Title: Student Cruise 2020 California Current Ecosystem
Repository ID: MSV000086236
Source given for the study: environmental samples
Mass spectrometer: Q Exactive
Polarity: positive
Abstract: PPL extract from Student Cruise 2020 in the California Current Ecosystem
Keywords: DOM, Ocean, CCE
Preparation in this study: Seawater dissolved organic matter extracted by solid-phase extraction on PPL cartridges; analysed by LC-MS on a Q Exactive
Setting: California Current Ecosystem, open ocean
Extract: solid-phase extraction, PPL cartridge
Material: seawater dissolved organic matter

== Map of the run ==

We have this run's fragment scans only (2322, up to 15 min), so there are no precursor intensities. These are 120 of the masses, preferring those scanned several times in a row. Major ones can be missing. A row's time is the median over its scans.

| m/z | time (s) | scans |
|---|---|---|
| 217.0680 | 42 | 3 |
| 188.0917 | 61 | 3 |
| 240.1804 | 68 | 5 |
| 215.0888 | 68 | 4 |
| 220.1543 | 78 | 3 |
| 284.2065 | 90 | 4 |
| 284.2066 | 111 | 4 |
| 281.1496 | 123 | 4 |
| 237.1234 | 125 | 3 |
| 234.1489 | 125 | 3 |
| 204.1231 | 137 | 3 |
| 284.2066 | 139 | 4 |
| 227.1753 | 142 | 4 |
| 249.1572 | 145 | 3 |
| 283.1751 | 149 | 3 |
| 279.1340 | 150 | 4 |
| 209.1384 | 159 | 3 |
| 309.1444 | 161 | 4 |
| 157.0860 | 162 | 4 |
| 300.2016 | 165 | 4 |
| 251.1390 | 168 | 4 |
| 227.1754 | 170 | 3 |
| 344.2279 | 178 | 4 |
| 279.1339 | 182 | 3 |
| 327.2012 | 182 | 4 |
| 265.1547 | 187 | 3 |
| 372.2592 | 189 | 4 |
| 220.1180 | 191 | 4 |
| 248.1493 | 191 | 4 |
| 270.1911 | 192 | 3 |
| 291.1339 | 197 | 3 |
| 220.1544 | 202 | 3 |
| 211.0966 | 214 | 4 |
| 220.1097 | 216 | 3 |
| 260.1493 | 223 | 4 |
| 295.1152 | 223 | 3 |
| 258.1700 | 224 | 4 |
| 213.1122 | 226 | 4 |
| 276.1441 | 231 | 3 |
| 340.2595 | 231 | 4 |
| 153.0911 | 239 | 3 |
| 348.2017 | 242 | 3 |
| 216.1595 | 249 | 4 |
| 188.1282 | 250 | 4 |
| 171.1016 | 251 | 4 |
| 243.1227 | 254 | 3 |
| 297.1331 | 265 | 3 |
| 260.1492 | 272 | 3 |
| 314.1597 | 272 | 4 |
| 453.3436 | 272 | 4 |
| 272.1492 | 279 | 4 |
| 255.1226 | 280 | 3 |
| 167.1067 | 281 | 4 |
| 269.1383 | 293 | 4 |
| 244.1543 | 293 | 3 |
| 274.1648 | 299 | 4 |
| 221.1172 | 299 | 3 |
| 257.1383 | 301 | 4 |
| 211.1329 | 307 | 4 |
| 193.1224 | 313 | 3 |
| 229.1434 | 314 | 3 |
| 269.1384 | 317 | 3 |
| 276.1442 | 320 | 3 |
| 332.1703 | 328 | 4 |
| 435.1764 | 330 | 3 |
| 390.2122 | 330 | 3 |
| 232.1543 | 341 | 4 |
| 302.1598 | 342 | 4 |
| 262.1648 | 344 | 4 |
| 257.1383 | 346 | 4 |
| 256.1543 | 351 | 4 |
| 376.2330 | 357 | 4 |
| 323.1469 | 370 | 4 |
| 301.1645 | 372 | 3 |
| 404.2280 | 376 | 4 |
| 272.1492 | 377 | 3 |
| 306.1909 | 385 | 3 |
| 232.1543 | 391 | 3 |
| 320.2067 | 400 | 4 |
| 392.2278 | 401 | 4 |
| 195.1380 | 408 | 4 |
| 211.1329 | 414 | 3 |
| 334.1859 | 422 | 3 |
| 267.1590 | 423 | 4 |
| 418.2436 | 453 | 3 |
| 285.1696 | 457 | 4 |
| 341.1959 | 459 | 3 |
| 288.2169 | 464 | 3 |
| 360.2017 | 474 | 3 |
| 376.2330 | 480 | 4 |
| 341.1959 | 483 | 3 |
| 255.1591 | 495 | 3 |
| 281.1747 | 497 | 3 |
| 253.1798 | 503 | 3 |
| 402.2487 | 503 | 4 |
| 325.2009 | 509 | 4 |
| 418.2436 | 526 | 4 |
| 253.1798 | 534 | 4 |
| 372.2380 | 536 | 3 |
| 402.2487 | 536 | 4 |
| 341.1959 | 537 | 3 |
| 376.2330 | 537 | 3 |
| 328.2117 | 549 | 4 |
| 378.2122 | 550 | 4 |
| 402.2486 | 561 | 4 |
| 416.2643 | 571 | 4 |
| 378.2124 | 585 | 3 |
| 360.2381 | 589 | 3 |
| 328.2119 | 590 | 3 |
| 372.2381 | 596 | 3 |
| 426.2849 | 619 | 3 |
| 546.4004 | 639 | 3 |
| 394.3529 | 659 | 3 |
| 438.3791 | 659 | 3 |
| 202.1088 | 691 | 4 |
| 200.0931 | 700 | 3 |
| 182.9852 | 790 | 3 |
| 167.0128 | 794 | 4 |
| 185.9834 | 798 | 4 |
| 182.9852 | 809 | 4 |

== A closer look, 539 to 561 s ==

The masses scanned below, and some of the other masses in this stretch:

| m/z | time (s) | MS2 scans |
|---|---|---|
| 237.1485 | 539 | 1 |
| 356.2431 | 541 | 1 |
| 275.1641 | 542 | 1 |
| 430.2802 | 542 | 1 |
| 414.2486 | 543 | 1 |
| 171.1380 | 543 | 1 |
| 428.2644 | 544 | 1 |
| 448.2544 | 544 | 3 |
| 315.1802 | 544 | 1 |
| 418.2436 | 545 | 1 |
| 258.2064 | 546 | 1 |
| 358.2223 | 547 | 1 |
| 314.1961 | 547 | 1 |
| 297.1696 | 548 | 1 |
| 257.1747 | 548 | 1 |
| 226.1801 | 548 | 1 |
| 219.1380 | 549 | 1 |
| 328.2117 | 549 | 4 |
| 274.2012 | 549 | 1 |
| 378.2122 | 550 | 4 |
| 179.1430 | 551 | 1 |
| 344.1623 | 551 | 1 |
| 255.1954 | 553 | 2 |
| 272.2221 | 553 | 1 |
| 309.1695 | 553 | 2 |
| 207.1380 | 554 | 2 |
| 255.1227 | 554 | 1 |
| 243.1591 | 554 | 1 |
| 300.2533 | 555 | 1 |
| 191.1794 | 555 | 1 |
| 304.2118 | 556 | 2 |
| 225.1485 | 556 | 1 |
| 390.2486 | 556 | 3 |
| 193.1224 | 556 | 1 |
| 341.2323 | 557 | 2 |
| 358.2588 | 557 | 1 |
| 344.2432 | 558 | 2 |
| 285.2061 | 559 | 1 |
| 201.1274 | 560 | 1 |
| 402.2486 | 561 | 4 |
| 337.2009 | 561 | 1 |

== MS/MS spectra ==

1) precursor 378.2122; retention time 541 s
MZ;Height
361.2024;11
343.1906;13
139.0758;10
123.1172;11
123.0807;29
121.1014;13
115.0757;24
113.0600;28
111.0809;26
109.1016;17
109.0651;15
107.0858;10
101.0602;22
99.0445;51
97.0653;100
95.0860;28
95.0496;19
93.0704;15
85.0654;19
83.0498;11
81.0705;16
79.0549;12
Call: Composition C17H32NO8+; not identified further.
Structure candidates for C17H28O8 [M+NH4]+, most likely first:
  C(OCC(COCC1CO1)(COCC1CO1)COCC1CO1)C1CO1 0.21
  something else 0.79
Assigned peaks:
  m/z 79.0549 C6H7+
  m/z 81.0705 C6H9+
  m/z 83.0498 C5H7O+
  m/z 85.0654 C5H9O+
  m/z 93.0704 C7H9+
  m/z 95.0496 C6H7O+
  m/z 95.0860 C7H11+
  m/z 97.0653 C6H9O+
  m/z 99.0445 C5H7O2+
  m/z 101.0602 C5H9O2+
  m/z 107.0858 C8H11+
  m/z 109.0651 C7H9O+
  m/z 109.1016 C8H13+
  m/z 111.0809 C7H11O+
  m/z 113.0600 C6H9O2+
  m/z 115.0757 C6H11O2+
  m/z 123.1172 C9H15+
  m/z 139.0758 C8H11O2+

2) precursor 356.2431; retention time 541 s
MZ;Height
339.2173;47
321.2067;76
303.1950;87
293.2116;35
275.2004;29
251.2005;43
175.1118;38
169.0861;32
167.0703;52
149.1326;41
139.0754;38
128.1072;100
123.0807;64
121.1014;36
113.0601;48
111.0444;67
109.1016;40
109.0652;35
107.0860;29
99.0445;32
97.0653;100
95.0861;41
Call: Composition C19H34NO5+; not identified further.
Assigned peaks:
  m/z 95.0861 C7H11+
  m/z 97.0653 C6H9O+
  m/z 99.0445 C5H7O2+
  m/z 107.0860 C8H11+
  m/z 109.0652 C7H9O+
  m/z 109.1016 C8H13+
  m/z 111.0444 C6H7O2+
  m/z 113.0601 C6H9O2+
  m/z 139.0754 C8H11O2+
  m/z 149.1326 C11H17+
  m/z 167.0703 C9H11O3+
  m/z 169.0861 C9H13O3+
  m/z 175.1118 C12H15O+
  m/z 251.2005 C16H27O2+
  m/z 293.2116 C18H29O3+
  m/z 321.2067 C19H29O4+
  m/z 339.2173 C19H31O5+

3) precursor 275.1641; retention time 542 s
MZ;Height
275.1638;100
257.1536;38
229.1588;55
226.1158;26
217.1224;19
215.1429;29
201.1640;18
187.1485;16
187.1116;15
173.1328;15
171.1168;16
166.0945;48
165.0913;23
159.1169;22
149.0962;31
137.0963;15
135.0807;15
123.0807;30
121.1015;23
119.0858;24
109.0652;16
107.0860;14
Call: Composition C17H23O3+; not identified further.
Assigned peaks:
  m/z 107.0860 C8H11+
  m/z 109.0652 C7H9O+
  m/z 119.0858 C9H11+
  m/z 135.0807 C9H11O+
  m/z 149.0962 C10H13O+
  m/z 159.1169 C12H15+
  m/z 165.0913 C10H13O2+
  m/z 171.1168 C13H15+
  m/z 173.1328 C13H17+
  m/z 187.1116 C13H15O+
  m/z 187.1485 C14H19+
  m/z 201.1640 C15H21+
  m/z 215.1429 C15H19O+
  m/z 217.1224 C14H17O2+
  m/z 229.1588 C16H21O+
  m/z 257.1536 C17H21O2+
  m/z 275.1638 precursor

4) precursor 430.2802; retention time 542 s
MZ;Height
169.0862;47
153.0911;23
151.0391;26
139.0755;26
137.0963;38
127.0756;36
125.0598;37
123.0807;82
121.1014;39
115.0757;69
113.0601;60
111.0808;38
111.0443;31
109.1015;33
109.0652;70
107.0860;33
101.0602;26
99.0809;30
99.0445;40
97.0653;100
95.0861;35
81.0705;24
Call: Ion formula probably C22H40NO7+.
Assigned peaks:
  m/z 81.0705 C6H9+
  m/z 95.0861 C7H11+
  m/z 97.0653 C6H9O+
  m/z 99.0445 C5H7O2+
  m/z 99.0809 C6H11O+
  m/z 101.0602 C5H9O2+
  m/z 107.0860 C8H11+
  m/z 109.0652 C7H9O+
  m/z 109.1015 C8H13+
  m/z 111.0443 C6H7O2+
  m/z 111.0808 C7H11O+
  m/z 113.0601 C6H9O2+
  m/z 115.0757 C6H11O2+
  m/z 125.0598 C7H9O2+
  m/z 127.0756 C7H11O2+
  m/z 139.0755 C8H11O2+
  m/z 151.0391 C8H7O3+
  m/z 153.0911 C9H13O2+
  m/z 169.0862 C9H13O3+

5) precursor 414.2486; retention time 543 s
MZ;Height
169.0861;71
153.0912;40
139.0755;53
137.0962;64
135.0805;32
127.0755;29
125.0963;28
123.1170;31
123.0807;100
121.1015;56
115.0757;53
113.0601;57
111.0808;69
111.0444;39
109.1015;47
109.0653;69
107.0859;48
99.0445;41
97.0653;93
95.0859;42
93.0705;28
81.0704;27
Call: Ion formula probably C21H36NO7+.
Assigned peaks:
  m/z 81.0704 C6H9+
  m/z 93.0705 C7H9+
  m/z 95.0859 C7H11+
  m/z 97.0653 C6H9O+
  m/z 99.0445 C5H7O2+
  m/z 107.0859 C8H11+
  m/z 109.0653 C7H9O+
  m/z 109.1015 C8H13+
  m/z 111.0444 C6H7O2+
  m/z 111.0808 C7H11O+
  m/z 113.0601 C6H9O2+
  m/z 115.0757 C6H11O2+
  m/z 123.1170 C9H15+
  m/z 125.0963 C8H13O+
  m/z 127.0755 C7H11O2+
  m/z 135.0805 C9H11O+
  m/z 139.0755 C8H11O2+
  m/z 153.0912 C9H13O2+
  m/z 169.0861 C9H13O3+

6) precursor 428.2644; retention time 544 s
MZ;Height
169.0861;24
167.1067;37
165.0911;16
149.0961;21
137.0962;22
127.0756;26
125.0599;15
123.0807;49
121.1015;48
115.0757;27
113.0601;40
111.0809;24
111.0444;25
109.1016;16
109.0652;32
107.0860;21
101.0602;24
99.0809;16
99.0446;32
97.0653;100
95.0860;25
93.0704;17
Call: Ion formula probably C22H38NO7+.
Assigned peaks:
  m/z 93.0704 C7H9+
  m/z 95.0860 C7H11+
  m/z 97.0653 C6H9O+
  m/z 99.0446 C5H7O2+
  m/z 99.0809 C6H11O+
  m/z 101.0602 C5H9O2+
  m/z 107.0860 C8H11+
  m/z 109.0652 C7H9O+
  m/z 109.1016 C8H13+
  m/z 111.0444 C6H7O2+
  m/z 111.0809 C7H11O+
  m/z 113.0601 C6H9O2+
  m/z 115.0757 C6H11O2+
  m/z 125.0599 C7H9O2+
  m/z 127.0756 C7H11O2+
  m/z 149.0961 C10H13O+
  m/z 165.0911 C10H13O2+
  m/z 167.1067 C10H15O2+
  m/z 169.0861 C9H13O3+

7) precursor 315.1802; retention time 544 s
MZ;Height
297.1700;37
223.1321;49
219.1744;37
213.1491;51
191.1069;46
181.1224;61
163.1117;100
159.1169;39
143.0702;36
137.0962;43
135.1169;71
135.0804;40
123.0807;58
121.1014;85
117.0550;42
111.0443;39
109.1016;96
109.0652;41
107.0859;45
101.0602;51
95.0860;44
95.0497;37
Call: C16H27O6+; most likely C16H26O6 as [M+H]+. No structure assigned.
Assigned peaks:
  m/z 95.0497 C6H7O+
  m/z 95.0860 C7H11+
  m/z 101.0602 C5H9O2+
  m/z 107.0859 C8H11+
  m/z 109.0652 C7H9O+
  m/z 109.1016 C8H13+
  m/z 111.0443 C6H7O2+
  m/z 117.0550 C5H9O3+
  m/z 135.0804 C9H11O+
  m/z 135.1169 C10H15+
  m/z 143.0702 C7H11O3+
  m/z 159.1169 C12H15+
  m/z 163.1117 C11H15O+
  m/z 181.1224 C11H17O2+
  m/z 213.1491 C12H21O3+
  m/z 219.1744 C15H23O+
  m/z 297.1700 C16H25O5+

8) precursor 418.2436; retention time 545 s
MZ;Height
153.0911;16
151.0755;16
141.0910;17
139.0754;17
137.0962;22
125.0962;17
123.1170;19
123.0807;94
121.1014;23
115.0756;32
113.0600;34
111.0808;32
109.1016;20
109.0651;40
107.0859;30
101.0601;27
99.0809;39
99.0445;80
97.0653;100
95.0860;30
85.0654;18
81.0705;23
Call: Ion formula probably C20H36NO8+.
Assigned peaks:
  m/z 81.0705 C6H9+
  m/z 85.0654 C5H9O+
  m/z 95.0860 C7H11+
  m/z 97.0653 C6H9O+
  m/z 99.0445 C5H7O2+
  m/z 99.0809 C6H11O+
  m/z 101.0601 C5H9O2+
  m/z 107.0859 C8H11+
  m/z 109.0651 C7H9O+
  m/z 109.1016 C8H13+
  m/z 111.0808 C7H11O+
  m/z 113.0600 C6H9O2+
  m/z 115.0756 C6H11O2+
  m/z 123.1170 C9H15+
  m/z 125.0962 C8H13O+
  m/z 139.0754 C8H11O2+
  m/z 141.0910 C8H13O2+
  m/z 151.0755 C9H11O2+
  m/z 153.0911 C9H13O2+

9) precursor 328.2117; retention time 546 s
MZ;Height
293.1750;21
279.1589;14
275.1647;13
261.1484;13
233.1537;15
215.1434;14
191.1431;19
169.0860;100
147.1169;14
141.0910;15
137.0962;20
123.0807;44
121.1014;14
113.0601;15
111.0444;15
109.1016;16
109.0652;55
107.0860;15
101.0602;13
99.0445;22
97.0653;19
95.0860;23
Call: C17H30NO5+; most likely C17H26O5 as [M+NH4]+. No structure assigned.
Assigned peaks:
  m/z 95.0860 C7H11+
  m/z 97.0653 C6H9O+
  m/z 99.0445 C5H7O2+
  m/z 101.0602 C5H9O2+
  m/z 107.0860 C8H11+
  m/z 109.0652 C7H9O+
  m/z 109.1016 C8H13+
  m/z 111.0444 C6H7O2+
  m/z 113.0601 C6H9O2+
  m/z 141.0910 C8H13O2+
  m/z 147.1169 C11H15+
  m/z 169.0860 C9H13O3+
  m/z 191.1431 C13H19O+
  m/z 215.1434 C15H19O+
  m/z 233.1537 C15H21O2+
  m/z 275.1647 C17H23O3+
  m/z 293.1750 C17H25O4+

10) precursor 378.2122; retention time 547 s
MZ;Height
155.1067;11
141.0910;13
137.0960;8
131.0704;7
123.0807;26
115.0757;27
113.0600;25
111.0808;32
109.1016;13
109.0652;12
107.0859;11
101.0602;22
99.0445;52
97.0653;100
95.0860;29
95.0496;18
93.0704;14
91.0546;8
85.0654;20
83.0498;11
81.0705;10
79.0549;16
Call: Composition C17H32NO8+; not identified further.
Structure candidates for C17H28O8 [M+NH4]+, most likely first:
  C(OCC(COCC1CO1)(COCC1CO1)COCC1CO1)C1CO1 0.21
  something else 0.79
Assigned peaks:
  m/z 79.0549 C6H7+
  m/z 81.0705 C6H9+
  m/z 83.0498 C5H7O+
  m/z 85.0654 C5H9O+
  m/z 91.0546 C7H7+
  m/z 93.0704 C7H9+
  m/z 95.0496 C6H7O+
  m/z 95.0860 C7H11+
  m/z 97.0653 C6H9O+
  m/z 99.0445 C5H7O2+
  m/z 101.0602 C5H9O2+
  m/z 107.0859 C8H11+
  m/z 109.0652 C7H9O+
  m/z 109.1016 C8H13+
  m/z 111.0808 C7H11O+
  m/z 113.0600 C6H9O2+
  m/z 115.0757 C6H11O2+
  m/z 131.0704 C6H11O3+
  m/z 141.0910 C8H13O2+
  m/z 155.1067 C9H15O2+

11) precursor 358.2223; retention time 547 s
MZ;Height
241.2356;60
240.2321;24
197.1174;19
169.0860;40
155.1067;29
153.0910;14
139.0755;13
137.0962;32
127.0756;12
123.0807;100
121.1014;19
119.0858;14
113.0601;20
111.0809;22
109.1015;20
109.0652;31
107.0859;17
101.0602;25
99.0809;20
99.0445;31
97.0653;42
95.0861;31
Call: Composition C18H32NO6+; not identified further.
Assigned peaks:
  m/z 95.0861 C7H11+
  m/z 97.0653 C6H9O+
  m/z 99.0445 C5H7O2+
  m/z 99.0809 C6H11O+
  m/z 101.0602 C5H9O2+
  m/z 107.0859 C8H11+
  m/z 109.0652 C7H9O+
  m/z 109.1015 C8H13+
  m/z 111.0809 C7H11O+
  m/z 113.0601 C6H9O2+
  m/z 119.0858 C9H11+
  m/z 127.0756 C7H11O2+
  m/z 139.0755 C8H11O2+
  m/z 153.0910 C9H13O2+
  m/z 155.1067 C9H15O2+
  m/z 169.0860 C9H13O3+
  m/z 197.1174 C11H17O3+
  m/z 240.2321 C15H30NO+

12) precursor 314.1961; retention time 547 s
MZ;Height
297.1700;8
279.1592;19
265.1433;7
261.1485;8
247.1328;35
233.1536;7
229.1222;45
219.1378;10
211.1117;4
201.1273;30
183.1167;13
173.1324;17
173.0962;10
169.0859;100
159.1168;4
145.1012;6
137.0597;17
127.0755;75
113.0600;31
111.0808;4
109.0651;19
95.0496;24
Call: C16H28NO5+; most likely C16H24O5 as [M+NH4]+. No structure assigned.
Assigned peaks:
  m/z 95.0496 C6H7O+
  m/z 109.0651 C7H9O+
  m/z 113.0600 C6H9O2+
  m/z 127.0755 C7H11O2+
  m/z 137.0597 C8H9O2+
  m/z 145.1012 C11H13+
  m/z 169.0859 C9H13O3+
  m/z 173.1324 C13H17+
  m/z 183.1167 C14H15+
  m/z 201.1273 C14H17O+
  m/z 211.1117 C15H15O+
  m/z 219.1378 C14H19O2+
  m/z 229.1222 C15H17O2+
  m/z 233.1536 C15H21O2+
  m/z 261.1485 C16H21O3+
  m/z 279.1592 C16H23O4+
  m/z 297.1700 C16H25O5+

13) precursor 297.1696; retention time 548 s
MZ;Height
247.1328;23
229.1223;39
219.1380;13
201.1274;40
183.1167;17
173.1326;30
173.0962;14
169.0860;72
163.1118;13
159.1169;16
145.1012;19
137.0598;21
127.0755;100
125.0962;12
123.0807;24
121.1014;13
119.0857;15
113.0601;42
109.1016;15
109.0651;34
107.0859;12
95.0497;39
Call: Composition C16H25O5+; not identified further.
Assigned peaks:
  m/z 95.0497 C6H7O+
  m/z 107.0859 C8H11+
  m/z 109.0651 C7H9O+
  m/z 109.1016 C8H13+
  m/z 113.0601 C6H9O2+
  m/z 119.0857 C9H11+
  m/z 125.0962 C8H13O+
  m/z 127.0755 C7H11O2+
  m/z 137.0598 C8H9O2+
  m/z 145.1012 C11H13+
  m/z 159.1169 C12H15+
  m/z 163.1118 C11H15O+
  m/z 169.0860 C9H13O3+
  m/z 173.1326 C13H17+
  m/z 183.1167 C14H15+
  m/z 201.1274 C14H17O+
  m/z 219.1380 C14H19O2+
  m/z 229.1223 C15H17O2+
  m/z 247.1328 C15H19O3+

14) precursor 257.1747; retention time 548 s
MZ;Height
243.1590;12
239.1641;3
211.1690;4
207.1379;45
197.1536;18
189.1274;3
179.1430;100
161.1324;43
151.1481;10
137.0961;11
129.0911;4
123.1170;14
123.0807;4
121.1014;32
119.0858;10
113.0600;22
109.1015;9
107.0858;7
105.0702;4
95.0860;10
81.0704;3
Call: C14H25O4+; most likely C14H24O4 as [M+H]+. No structure assigned.
Assigned peaks:
  m/z 95.0860 C7H11+
  m/z 107.0858 C8H11+
  m/z 109.1015 C8H13+
  m/z 113.0600 C6H9O2+
  m/z 119.0858 C9H11+
  m/z 123.1170 C9H15+
  m/z 129.0911 C7H13O2+
  m/z 151.1481 C11H19+
  m/z 161.1324 C12H17+
  m/z 179.1430 C12H19O+
  m/z 197.1536 C12H21O2+
  m/z 207.1379 C13H19O2+
  m/z 243.1590 C13H23O4+

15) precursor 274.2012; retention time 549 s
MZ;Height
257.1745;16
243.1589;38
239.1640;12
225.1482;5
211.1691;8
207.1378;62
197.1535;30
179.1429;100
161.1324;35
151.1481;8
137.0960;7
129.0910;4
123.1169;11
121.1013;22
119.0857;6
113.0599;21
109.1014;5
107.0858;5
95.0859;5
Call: Appears at about the same time as scan 14, and together they fit one molecule, C14H24O4, as [M+H]+ there and [M+NH4]+ here. So this ion is probably C14H28NO4+.
Assigned peaks:
  m/z 95.0859 C7H11+
  m/z 107.0858 C8H11+
  m/z 109.1014 C8H13+
  m/z 113.0599 C6H9O2+
  m/z 119.0857 C9H11+
  m/z 123.1169 C9H15+
  m/z 151.1481 C11H19+
  m/z 161.1324 C12H17+
  m/z 179.1429 C12H19O+
  m/z 197.1535 C12H21O2+
  m/z 207.1378 C13H19O2+
  m/z 211.1691 C13H23O2+

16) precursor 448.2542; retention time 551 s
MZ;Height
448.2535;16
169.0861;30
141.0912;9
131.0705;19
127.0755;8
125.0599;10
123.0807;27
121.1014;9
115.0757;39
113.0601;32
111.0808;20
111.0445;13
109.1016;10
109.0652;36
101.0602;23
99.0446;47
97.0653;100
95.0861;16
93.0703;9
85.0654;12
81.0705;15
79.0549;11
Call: Ion formula probably C21H38NO9+.
Assigned peaks:
  m/z 79.0549 C6H7+
  m/z 81.0705 C6H9+
  m/z 85.0654 C5H9O+
  m/z 93.0703 C7H9+
  m/z 95.0861 C7H11+
  m/z 97.0653 C6H9O+
  m/z 99.0446 C5H7O2+
  m/z 101.0602 C5H9O2+
  m/z 109.0652 C7H9O+
  m/z 109.1016 C8H13+
  m/z 111.0445 C6H7O2+
  m/z 111.0808 C7H11O+
  m/z 113.0601 C6H9O2+
  m/z 115.0757 C6H11O2+
  m/z 125.0599 C7H9O2+
  m/z 127.0755 C7H11O2+
  m/z 131.0705 C6H11O3+
  m/z 141.0912 C8H13O2+
  m/z 169.0861 C9H13O3+
  m/z 448.2535 precursor

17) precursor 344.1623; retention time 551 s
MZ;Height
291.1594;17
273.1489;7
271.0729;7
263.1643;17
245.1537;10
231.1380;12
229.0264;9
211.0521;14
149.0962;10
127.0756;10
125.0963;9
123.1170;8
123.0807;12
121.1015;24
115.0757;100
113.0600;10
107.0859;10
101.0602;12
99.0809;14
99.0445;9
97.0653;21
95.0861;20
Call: Fragments with one fitting formula: 149.0962 C10H13O+, 127.0756 C7H11O2+, 125.0963 C8H13O+, 123.1170 C9H15+, 115.0757 C6H11O2+, 113.0600 C6H9O2+, 107.0859 C8H11+, 101.0602 C5H9O2+, 99.0809 C6H11O+, 99.0445 C5H7O2+, 97.0653 C6H9O+, 95.0861 C7H11+.

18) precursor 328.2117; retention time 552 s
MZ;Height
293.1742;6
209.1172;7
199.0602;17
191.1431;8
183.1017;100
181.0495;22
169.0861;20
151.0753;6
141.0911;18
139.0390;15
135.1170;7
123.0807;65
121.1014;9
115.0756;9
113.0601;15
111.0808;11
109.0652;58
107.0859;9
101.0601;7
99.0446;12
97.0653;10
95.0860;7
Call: Composition C17H30NO5+; not identified further.
Assigned peaks:
  m/z 95.0860 C7H11+
  m/z 97.0653 C6H9O+
  m/z 99.0446 C5H7O2+
  m/z 101.0601 C5H9O2+
  m/z 107.0859 C8H11+
  m/z 109.0652 C7H9O+
  m/z 111.0808 C7H11O+
  m/z 113.0601 C6H9O2+
  m/z 115.0756 C6H11O2+
  m/z 135.1170 C10H15+
  m/z 139.0390 C7H7O3+
  m/z 141.0911 C8H13O2+
  m/z 151.0753 C9H11O2+
  m/z 169.0861 C9H13O3+
  m/z 183.1017 C10H15O3+
  m/z 191.1431 C13H19O+
  m/z 199.0602 C9H11O5+
  m/z 209.1172 C12H17O3+

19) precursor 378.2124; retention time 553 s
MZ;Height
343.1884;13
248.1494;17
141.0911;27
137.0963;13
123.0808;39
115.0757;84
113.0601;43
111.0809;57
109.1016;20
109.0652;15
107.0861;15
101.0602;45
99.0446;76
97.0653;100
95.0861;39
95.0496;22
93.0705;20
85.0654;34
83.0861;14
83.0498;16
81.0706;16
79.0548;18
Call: Composition C17H32NO8+; not identified further.
Structure candidates for C17H28O8 [M+NH4]+, most likely first:
  C(OCC(COCC1CO1)(COCC1CO1)COCC1CO1)C1CO1 0.21
  something else 0.79
Assigned peaks:
  m/z 79.0548 C6H7+
  m/z 81.0706 C6H9+
  m/z 83.0498 C5H7O+
  m/z 83.0861 C6H11+
  m/z 85.0654 C5H9O+
  m/z 93.0705 C7H9+
  m/z 95.0496 C6H7O+
  m/z 95.0861 C7H11+
  m/z 97.0653 C6H9O+
  m/z 99.0446 C5H7O2+
  m/z 101.0602 C5H9O2+
  m/z 107.0861 C8H11+
  m/z 109.0652 C7H9O+
  m/z 109.1016 C8H13+
  m/z 111.0809 C7H11O+
  m/z 113.0601 C6H9O2+
  m/z 115.0757 C6H11O2+
  m/z 141.0911 C8H13O2+
  m/z 248.1494 C11H22NO5+

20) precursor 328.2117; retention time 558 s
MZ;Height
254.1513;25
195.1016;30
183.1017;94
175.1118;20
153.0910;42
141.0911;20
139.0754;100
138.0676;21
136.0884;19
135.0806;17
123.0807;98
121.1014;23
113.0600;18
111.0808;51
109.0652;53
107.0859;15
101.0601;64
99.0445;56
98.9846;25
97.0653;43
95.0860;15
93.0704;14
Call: C17H30NO5+; most likely C17H26O5 as [M+NH4]+. No structure assigned.
Assigned peaks:
  m/z 93.0704 C7H9+
  m/z 95.0860 C7H11+
  m/z 97.0653 C6H9O+
  m/z 99.0445 C5H7O2+
  m/z 101.0601 C5H9O2+
  m/z 107.0859 C8H11+
  m/z 109.0652 C7H9O+
  m/z 111.0808 C7H11O+
  m/z 113.0600 C6H9O2+
  m/z 135.0806 C9H11O+
  m/z 136.0884 C9H12O+•
  m/z 138.0676 C8H10O2+•
  m/z 139.0754 C8H11O2+
  m/z 141.0911 C8H13O2+
  m/z 153.0910 C9H13O2+
  m/z 175.1118 C12H15O+
  m/z 183.1017 C10H15O3+
  m/z 195.1016 C11H15O3+
  m/z 254.1513 C14H22O4+•

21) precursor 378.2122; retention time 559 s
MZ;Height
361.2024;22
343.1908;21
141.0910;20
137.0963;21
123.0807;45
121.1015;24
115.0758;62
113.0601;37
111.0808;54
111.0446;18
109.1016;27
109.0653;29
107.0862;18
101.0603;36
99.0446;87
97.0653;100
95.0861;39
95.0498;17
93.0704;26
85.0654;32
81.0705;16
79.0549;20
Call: Composition C17H32NO8+; not identified further.
Structure candidates for C17H28O8 [M+NH4]+, most likely first:
  C(OCC(COCC1CO1)(COCC1CO1)COCC1CO1)C1CO1 0.20
  something else 0.80
Assigned peaks:
  m/z 79.0549 C6H7+
  m/z 81.0705 C6H9+
  m/z 85.0654 C5H9O+
  m/z 93.0704 C7H9+
  m/z 95.0498 C6H7O+
  m/z 95.0861 C7H11+
  m/z 97.0653 C6H9O+
  m/z 99.0446 C5H7O2+
  m/z 101.0603 C5H9O2+
  m/z 107.0862 C8H11+
  m/z 109.0653 C7H9O+
  m/z 109.1016 C8H13+
  m/z 111.0446 C6H7O2+
  m/z 111.0808 C7H11O+
  m/z 113.0601 C6H9O2+
  m/z 115.0758 C6H11O2+
  m/z 141.0910 C8H13O2+

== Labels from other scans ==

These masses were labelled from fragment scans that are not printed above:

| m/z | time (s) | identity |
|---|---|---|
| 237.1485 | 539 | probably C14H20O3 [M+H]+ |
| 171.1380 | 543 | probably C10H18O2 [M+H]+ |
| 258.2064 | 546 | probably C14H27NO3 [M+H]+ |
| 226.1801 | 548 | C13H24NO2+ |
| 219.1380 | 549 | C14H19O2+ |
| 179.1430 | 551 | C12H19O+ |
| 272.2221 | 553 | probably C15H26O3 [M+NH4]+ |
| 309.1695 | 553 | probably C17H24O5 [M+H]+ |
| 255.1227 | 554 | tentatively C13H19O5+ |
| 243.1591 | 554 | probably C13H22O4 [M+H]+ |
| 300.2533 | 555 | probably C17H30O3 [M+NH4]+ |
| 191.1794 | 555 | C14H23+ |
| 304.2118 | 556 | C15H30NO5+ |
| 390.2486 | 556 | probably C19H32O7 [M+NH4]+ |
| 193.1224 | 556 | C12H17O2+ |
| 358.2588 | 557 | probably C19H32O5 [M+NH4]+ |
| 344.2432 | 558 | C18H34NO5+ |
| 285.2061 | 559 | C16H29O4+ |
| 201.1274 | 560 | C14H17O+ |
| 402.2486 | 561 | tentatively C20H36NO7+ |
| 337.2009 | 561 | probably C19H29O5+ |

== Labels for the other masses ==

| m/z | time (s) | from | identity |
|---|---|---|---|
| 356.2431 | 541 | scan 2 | C19H34NO5+ |
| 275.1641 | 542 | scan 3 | C17H23O3+ |
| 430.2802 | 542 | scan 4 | tentatively C22H40NO7+ |
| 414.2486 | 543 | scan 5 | tentatively C21H36NO7+ |
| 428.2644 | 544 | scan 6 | tentatively C22H38NO7+ |
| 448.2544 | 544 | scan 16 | tentatively C21H38NO9+ |
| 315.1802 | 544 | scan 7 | probably C16H26O6 [M+H]+ |
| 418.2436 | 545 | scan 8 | tentatively C20H36NO8+ |
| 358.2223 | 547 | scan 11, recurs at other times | C18H32NO6+ (perhaps background, or a peak's tail) |
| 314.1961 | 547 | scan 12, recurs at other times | probably C16H24O5 [M+NH4]+ (perhaps background, or a peak's tail) |
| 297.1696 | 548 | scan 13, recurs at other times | C16H25O5+ (perhaps background, or a peak's tail) |
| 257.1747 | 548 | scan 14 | probably C14H24O4 [M+H]+ |
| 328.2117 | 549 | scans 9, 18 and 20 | probably C17H26O5 [M+NH4]+ |
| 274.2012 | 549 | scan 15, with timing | probably [M+NH4]+ of the molecule that gives 257.1747 (C14H24O4) |
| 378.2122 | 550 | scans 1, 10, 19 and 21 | C17H32NO8+ |
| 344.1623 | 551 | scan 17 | unknown |
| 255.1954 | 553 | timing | probably [M+H]+ of the molecule that gives 272.2221 (C15H26O3) |
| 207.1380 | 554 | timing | probably [M+H-2H2O]+ of the molecule that gives 243.1591 (C13H22O4) |
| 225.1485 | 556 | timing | probably [M+H-H2O]+ of the molecule that gives 243.1591 (C13H22O4) |
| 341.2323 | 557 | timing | probably [M+H]+ of the molecule that gives 358.2588 (C19H32O5) |

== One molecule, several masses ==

- At 548 s, 2 masses probably come from one molecule, C14H24O4: 257.1747 [M+H]+ and 274.2012 [M+NH4]+.
- At 553 s, 2 masses probably come from one molecule, C15H26O3: 272.2221 [M+NH4]+ and 255.1954 [M+H]+.
- At 554 s, 3 masses probably come from one molecule, C13H22O4: 243.1591 [M+H]+, 225.1485 [M+H-H2O]+ and 207.1380 [M+H-2H2O]+.
- At 557 s, 2 masses probably come from one molecule, C19H32O5: 358.2588 [M+NH4]+ and 341.2323 [M+H]+.